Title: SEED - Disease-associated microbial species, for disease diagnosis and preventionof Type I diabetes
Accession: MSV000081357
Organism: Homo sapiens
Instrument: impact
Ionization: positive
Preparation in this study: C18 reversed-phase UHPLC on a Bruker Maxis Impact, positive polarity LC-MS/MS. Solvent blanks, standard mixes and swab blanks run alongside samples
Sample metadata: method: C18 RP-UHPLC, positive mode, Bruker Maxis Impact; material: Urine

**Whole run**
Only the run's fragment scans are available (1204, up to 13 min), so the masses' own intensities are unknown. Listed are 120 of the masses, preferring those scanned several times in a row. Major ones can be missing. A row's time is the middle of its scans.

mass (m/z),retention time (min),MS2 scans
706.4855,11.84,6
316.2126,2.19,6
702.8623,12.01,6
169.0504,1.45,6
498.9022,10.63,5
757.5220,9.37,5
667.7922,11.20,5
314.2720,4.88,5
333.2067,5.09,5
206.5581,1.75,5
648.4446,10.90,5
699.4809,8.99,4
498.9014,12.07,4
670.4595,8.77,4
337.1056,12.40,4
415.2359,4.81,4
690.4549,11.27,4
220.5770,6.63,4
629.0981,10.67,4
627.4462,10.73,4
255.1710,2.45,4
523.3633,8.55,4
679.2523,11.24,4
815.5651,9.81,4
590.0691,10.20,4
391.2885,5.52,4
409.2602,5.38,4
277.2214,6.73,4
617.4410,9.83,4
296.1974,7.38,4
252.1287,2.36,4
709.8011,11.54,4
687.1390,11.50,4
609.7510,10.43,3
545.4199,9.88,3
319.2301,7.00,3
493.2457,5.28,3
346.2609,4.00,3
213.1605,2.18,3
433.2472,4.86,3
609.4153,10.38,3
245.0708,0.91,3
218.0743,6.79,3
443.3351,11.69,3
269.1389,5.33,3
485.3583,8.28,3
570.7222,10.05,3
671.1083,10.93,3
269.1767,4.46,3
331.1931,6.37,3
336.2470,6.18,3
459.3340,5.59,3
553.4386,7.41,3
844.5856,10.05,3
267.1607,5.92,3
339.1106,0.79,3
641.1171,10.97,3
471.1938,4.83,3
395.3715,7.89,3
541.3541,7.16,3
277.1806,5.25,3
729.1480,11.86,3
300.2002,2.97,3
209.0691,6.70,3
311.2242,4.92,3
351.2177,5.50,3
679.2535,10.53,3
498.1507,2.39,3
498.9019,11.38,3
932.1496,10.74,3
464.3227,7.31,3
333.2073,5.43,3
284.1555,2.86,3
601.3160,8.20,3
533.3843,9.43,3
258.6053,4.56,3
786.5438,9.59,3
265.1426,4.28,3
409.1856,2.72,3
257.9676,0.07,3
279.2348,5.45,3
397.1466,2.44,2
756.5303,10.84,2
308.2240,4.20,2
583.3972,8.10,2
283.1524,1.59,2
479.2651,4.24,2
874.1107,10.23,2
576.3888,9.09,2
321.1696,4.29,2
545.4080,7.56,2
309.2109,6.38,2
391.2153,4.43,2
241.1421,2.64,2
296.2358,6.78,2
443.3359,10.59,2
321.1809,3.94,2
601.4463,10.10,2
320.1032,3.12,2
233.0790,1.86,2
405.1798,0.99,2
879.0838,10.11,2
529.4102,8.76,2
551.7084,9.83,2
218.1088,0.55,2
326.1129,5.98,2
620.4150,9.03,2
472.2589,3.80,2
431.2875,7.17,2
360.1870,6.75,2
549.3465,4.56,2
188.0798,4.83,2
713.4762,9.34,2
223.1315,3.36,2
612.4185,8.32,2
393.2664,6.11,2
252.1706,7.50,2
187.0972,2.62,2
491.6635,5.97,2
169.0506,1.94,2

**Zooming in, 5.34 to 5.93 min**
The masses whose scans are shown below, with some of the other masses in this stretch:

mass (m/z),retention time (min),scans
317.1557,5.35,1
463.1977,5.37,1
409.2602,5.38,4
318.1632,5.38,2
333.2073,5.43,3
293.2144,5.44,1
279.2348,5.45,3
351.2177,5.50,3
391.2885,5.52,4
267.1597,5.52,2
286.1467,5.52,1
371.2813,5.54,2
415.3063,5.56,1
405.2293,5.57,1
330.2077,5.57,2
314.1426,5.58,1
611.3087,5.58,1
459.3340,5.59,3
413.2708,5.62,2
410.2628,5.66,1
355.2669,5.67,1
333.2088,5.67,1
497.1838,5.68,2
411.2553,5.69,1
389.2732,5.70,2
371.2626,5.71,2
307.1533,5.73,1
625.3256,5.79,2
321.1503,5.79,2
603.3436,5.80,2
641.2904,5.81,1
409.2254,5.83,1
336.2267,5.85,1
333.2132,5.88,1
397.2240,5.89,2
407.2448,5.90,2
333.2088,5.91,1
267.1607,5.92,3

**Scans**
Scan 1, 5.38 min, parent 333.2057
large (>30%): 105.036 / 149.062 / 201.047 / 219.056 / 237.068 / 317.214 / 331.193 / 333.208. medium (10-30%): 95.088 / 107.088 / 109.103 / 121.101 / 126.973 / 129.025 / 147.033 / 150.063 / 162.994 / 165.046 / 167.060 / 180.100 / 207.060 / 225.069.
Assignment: Likely calcium adduct ion: CaC14H33N2O4+. (p = 0.67)

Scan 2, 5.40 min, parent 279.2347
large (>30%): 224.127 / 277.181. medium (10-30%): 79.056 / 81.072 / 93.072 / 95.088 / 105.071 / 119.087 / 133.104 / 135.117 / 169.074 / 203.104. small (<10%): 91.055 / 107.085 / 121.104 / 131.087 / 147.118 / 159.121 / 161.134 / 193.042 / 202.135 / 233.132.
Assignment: Ion formula C18H31O2+; adduct and structure open. A better scan would help confirm this. Some main peaks are unassigned, so the spectrum may be mixed.

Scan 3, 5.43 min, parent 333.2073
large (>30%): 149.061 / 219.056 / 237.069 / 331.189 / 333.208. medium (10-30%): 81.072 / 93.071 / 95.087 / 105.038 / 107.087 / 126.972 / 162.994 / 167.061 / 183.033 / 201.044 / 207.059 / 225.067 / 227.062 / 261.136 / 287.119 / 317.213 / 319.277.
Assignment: Tentative composition C20H29O4+. A better scan would help confirm this.

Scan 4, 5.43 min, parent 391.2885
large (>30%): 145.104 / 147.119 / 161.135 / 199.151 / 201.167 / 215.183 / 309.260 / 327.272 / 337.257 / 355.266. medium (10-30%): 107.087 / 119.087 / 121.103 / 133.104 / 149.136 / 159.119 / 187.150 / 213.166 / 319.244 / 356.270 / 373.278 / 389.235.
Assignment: Ion C24H39O4+, likely [M+H]+ of C24H38O4; structure open.

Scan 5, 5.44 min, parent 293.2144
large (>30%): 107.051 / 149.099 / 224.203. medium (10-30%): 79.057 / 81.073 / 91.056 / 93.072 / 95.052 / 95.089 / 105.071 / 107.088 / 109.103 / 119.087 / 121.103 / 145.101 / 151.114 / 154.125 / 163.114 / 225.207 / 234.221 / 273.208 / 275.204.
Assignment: Ion formula C18H29O3+; adduct and structure open. A better scan would help confirm this. Some main peaks are unassigned, so the spectrum may be mixed.

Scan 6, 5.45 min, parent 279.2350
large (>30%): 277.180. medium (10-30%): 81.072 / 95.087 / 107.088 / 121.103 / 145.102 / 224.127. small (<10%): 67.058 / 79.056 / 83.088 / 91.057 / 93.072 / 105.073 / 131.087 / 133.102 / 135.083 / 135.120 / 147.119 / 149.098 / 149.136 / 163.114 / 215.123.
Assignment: Ion formula C18H31O2+; adduct and structure open. A better scan would help confirm this. Some main peaks are unassigned, so the spectrum may be mixed.

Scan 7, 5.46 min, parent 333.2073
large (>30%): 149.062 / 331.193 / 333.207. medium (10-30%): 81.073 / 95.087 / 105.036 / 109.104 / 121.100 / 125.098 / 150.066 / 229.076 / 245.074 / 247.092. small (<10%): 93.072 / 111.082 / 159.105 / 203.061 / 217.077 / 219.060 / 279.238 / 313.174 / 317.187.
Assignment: Tentative composition C20H29O4+.

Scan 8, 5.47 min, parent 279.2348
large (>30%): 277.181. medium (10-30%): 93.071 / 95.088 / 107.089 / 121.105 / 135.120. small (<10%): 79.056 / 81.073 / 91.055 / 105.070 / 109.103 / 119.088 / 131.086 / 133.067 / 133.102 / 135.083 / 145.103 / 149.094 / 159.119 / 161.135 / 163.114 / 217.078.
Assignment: Ion formula C18H31O2+; adduct and structure open. A better scan would help confirm this. Some main peaks are unassigned, so the spectrum may be mixed.

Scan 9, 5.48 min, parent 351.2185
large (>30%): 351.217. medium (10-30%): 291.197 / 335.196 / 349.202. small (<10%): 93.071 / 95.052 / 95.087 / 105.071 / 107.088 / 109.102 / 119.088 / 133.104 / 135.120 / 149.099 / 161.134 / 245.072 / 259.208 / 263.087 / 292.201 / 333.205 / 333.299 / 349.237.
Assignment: Tentative composition C20H31O5+.

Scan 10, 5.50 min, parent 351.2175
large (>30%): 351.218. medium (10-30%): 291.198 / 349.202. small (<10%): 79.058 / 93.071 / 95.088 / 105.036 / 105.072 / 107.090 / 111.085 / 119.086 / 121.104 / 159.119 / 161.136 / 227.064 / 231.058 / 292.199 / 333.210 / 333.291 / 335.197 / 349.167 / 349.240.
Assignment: Ion formula C20H31O5+; adduct and structure open. A better scan would help confirm this.

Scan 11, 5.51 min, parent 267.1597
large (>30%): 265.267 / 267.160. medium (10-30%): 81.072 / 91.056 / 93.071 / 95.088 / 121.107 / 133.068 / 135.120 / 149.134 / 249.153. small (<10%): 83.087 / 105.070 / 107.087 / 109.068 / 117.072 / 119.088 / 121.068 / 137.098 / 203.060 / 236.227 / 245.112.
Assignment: Tentative composition C15H23O4+.

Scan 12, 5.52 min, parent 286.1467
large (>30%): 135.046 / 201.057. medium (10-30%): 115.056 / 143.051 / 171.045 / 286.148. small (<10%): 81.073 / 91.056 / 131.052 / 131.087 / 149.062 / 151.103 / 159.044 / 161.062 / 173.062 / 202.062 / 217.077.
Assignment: Tentative composition C17H20NO3+. (p = 0.88). Class: Benzodioxoles. A better scan would help confirm this.
Peaks:
91.056 = C7H7+
115.056 = C9H7+
135.046 = C8H7O2+
143.051 = C10H7O+
159.044 = C10H7O2+
171.045 = C11H7O2+

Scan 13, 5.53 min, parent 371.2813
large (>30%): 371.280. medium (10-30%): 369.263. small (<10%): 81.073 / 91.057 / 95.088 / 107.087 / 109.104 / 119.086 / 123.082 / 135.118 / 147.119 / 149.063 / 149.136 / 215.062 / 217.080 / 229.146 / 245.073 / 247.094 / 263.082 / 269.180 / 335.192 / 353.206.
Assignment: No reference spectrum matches. No formula scored well. Low-mass fragments fit 135.118 C10H15+, 123.082 C8H11O+, 107.087 C8H11+.

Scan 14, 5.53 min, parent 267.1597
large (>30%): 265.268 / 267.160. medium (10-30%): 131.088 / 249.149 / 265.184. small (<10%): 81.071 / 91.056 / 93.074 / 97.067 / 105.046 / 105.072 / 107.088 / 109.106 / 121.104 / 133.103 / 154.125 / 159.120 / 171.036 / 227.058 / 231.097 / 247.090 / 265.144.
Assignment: Tentative composition C15H23O4+.

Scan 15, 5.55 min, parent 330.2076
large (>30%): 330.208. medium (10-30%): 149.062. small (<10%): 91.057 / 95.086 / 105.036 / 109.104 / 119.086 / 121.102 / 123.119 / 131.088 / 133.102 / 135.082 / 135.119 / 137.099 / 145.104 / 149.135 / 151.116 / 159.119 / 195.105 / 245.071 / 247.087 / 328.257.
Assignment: Ion formula C20H28NO3+; adduct and structure open. A better scan would help confirm this.

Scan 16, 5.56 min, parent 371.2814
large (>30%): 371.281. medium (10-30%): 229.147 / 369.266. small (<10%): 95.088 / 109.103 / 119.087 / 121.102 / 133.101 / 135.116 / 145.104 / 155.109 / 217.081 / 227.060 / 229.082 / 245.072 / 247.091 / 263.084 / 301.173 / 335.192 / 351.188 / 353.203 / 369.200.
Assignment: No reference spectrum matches. No formula scored well. Low-mass fragments fit 155.109 C9H15O2+, 121.102 C9H13+, 109.103 C8H13+.

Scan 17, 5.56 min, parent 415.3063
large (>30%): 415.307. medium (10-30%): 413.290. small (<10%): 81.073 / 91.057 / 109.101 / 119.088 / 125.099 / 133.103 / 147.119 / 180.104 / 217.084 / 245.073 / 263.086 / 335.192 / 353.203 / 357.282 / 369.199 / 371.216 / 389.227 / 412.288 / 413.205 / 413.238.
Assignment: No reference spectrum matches. No formula scored well.

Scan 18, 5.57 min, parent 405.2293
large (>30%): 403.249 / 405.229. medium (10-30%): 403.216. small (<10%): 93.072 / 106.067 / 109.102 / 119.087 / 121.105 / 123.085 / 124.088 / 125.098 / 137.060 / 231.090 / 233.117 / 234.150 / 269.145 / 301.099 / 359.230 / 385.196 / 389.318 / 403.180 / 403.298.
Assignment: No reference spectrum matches. No formula scored well. Low-mass fragments fit 109.102 C8H13+, 93.072 C7H9+.

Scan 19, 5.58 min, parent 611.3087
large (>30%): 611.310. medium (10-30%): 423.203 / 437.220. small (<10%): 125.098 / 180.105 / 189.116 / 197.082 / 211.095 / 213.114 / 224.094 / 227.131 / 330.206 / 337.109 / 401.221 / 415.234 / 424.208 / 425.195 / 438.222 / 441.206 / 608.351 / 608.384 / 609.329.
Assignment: Tentative composition C29H48NaO12+.
Peaks:
125.098 = C8H13O+
197.082 = C10H13O4+
213.114 = C11H17O4+
337.109 = C11H22NaO10+
401.221 = C20H33O8+
441.206 = C20H34NaO9+
611.310 = precursor

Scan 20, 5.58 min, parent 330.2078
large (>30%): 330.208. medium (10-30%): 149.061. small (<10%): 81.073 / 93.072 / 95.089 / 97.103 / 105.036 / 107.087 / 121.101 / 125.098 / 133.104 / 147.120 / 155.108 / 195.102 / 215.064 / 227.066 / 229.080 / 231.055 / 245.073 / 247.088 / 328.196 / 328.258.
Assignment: Ion formula C20H28NO3+; adduct and structure open.

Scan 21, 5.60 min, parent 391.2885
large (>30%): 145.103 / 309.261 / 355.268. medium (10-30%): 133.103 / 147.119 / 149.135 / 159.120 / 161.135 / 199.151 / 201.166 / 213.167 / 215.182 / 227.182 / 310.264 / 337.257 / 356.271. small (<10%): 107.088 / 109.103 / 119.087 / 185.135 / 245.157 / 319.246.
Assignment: Ion C24H39O4+, likely [M+H]+ of C24H38O4; structure open. (p = 0.87). Class: Steroids and steroid derivatives. A better scan would help confirm this.
Peaks:
107.088 = C8H11+
109.103 = C8H13+
119.087 = C9H11+
185.135 = C14H17+
201.166 = C15H21+
215.182 = C16H23+
227.182 = C17H23+
245.157 = C16H21O2+
309.261 = C23H33+
319.246 = C24H31+
337.257 = C24H33O+
355.268 = C24H35O2+

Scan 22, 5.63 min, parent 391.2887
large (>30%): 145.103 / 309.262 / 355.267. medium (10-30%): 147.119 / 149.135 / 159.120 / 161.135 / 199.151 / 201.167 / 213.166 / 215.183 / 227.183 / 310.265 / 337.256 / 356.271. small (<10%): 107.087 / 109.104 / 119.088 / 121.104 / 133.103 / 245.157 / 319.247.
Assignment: Ion formula C24H39O4+; adduct and structure open. A better scan would help confirm this. Some main peaks are unassigned, so the spectrum may be mixed.

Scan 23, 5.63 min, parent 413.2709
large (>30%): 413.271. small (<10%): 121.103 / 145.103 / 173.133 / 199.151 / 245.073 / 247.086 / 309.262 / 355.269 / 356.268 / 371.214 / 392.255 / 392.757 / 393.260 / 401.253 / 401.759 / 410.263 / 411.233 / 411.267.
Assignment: Tentative composition C24H38NaO4+. A better scan would help confirm this.

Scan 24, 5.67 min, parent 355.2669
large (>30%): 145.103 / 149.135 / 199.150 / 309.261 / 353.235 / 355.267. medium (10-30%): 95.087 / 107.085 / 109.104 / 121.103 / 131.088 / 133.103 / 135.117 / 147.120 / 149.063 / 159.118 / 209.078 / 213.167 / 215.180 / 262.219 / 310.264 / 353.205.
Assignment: Tentative composition C24H35O2+. (p = 0.84). Class: Steroids and steroid derivatives.
Peaks:
95.087 = C7H11+
107.085 = C8H11+
121.103 = C9H13+
135.117 = C10H15+
145.103 = C11H13+
159.118 = C12H15+
199.150 = C15H19+
215.180 = C16H23+
309.261 = C23H33+
355.267 = precursor

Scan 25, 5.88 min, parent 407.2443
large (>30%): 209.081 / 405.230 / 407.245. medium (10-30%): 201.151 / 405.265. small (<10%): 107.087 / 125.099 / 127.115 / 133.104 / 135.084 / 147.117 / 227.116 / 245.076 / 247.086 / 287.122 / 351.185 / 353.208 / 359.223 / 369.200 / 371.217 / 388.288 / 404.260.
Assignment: Tentative composition C23H35O6+. A better scan would help confirm this.

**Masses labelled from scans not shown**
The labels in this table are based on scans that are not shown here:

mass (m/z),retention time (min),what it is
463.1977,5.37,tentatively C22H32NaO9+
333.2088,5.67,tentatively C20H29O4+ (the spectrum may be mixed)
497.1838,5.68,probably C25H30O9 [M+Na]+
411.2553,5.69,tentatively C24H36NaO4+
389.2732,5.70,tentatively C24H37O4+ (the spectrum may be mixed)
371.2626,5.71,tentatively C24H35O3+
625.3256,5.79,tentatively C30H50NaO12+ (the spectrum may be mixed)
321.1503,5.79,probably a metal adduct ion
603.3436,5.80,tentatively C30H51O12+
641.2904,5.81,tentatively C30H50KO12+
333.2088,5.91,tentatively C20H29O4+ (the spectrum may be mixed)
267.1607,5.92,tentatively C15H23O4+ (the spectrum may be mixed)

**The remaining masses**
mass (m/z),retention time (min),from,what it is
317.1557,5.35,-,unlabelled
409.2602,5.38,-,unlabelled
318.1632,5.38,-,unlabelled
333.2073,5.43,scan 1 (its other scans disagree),probably a calcium adduct ion
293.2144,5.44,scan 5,probably C18H29O3+ (the spectrum may be mixed)
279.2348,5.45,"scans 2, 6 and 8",probably C18H31O2+ (the spectrum may be mixed)
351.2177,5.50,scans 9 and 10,tentatively C20H31O5+
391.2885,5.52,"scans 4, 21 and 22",probably C24H38O4 [M+H]+
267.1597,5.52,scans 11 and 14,tentatively C15H23O4+
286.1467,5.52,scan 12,tentatively C17H20NO3+
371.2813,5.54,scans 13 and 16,unlabelled
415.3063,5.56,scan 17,unlabelled
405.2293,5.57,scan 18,unlabelled
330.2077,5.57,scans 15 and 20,probably C20H28NO3+
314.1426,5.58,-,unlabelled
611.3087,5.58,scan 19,tentatively C29H48NaO12+
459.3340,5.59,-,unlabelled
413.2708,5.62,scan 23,tentatively C24H38NaO4+
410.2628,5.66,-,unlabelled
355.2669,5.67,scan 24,tentatively C24H35O2+
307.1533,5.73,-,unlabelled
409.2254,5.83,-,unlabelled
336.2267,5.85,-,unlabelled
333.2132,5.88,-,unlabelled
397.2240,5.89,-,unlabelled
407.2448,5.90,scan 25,tentatively C23H35O6+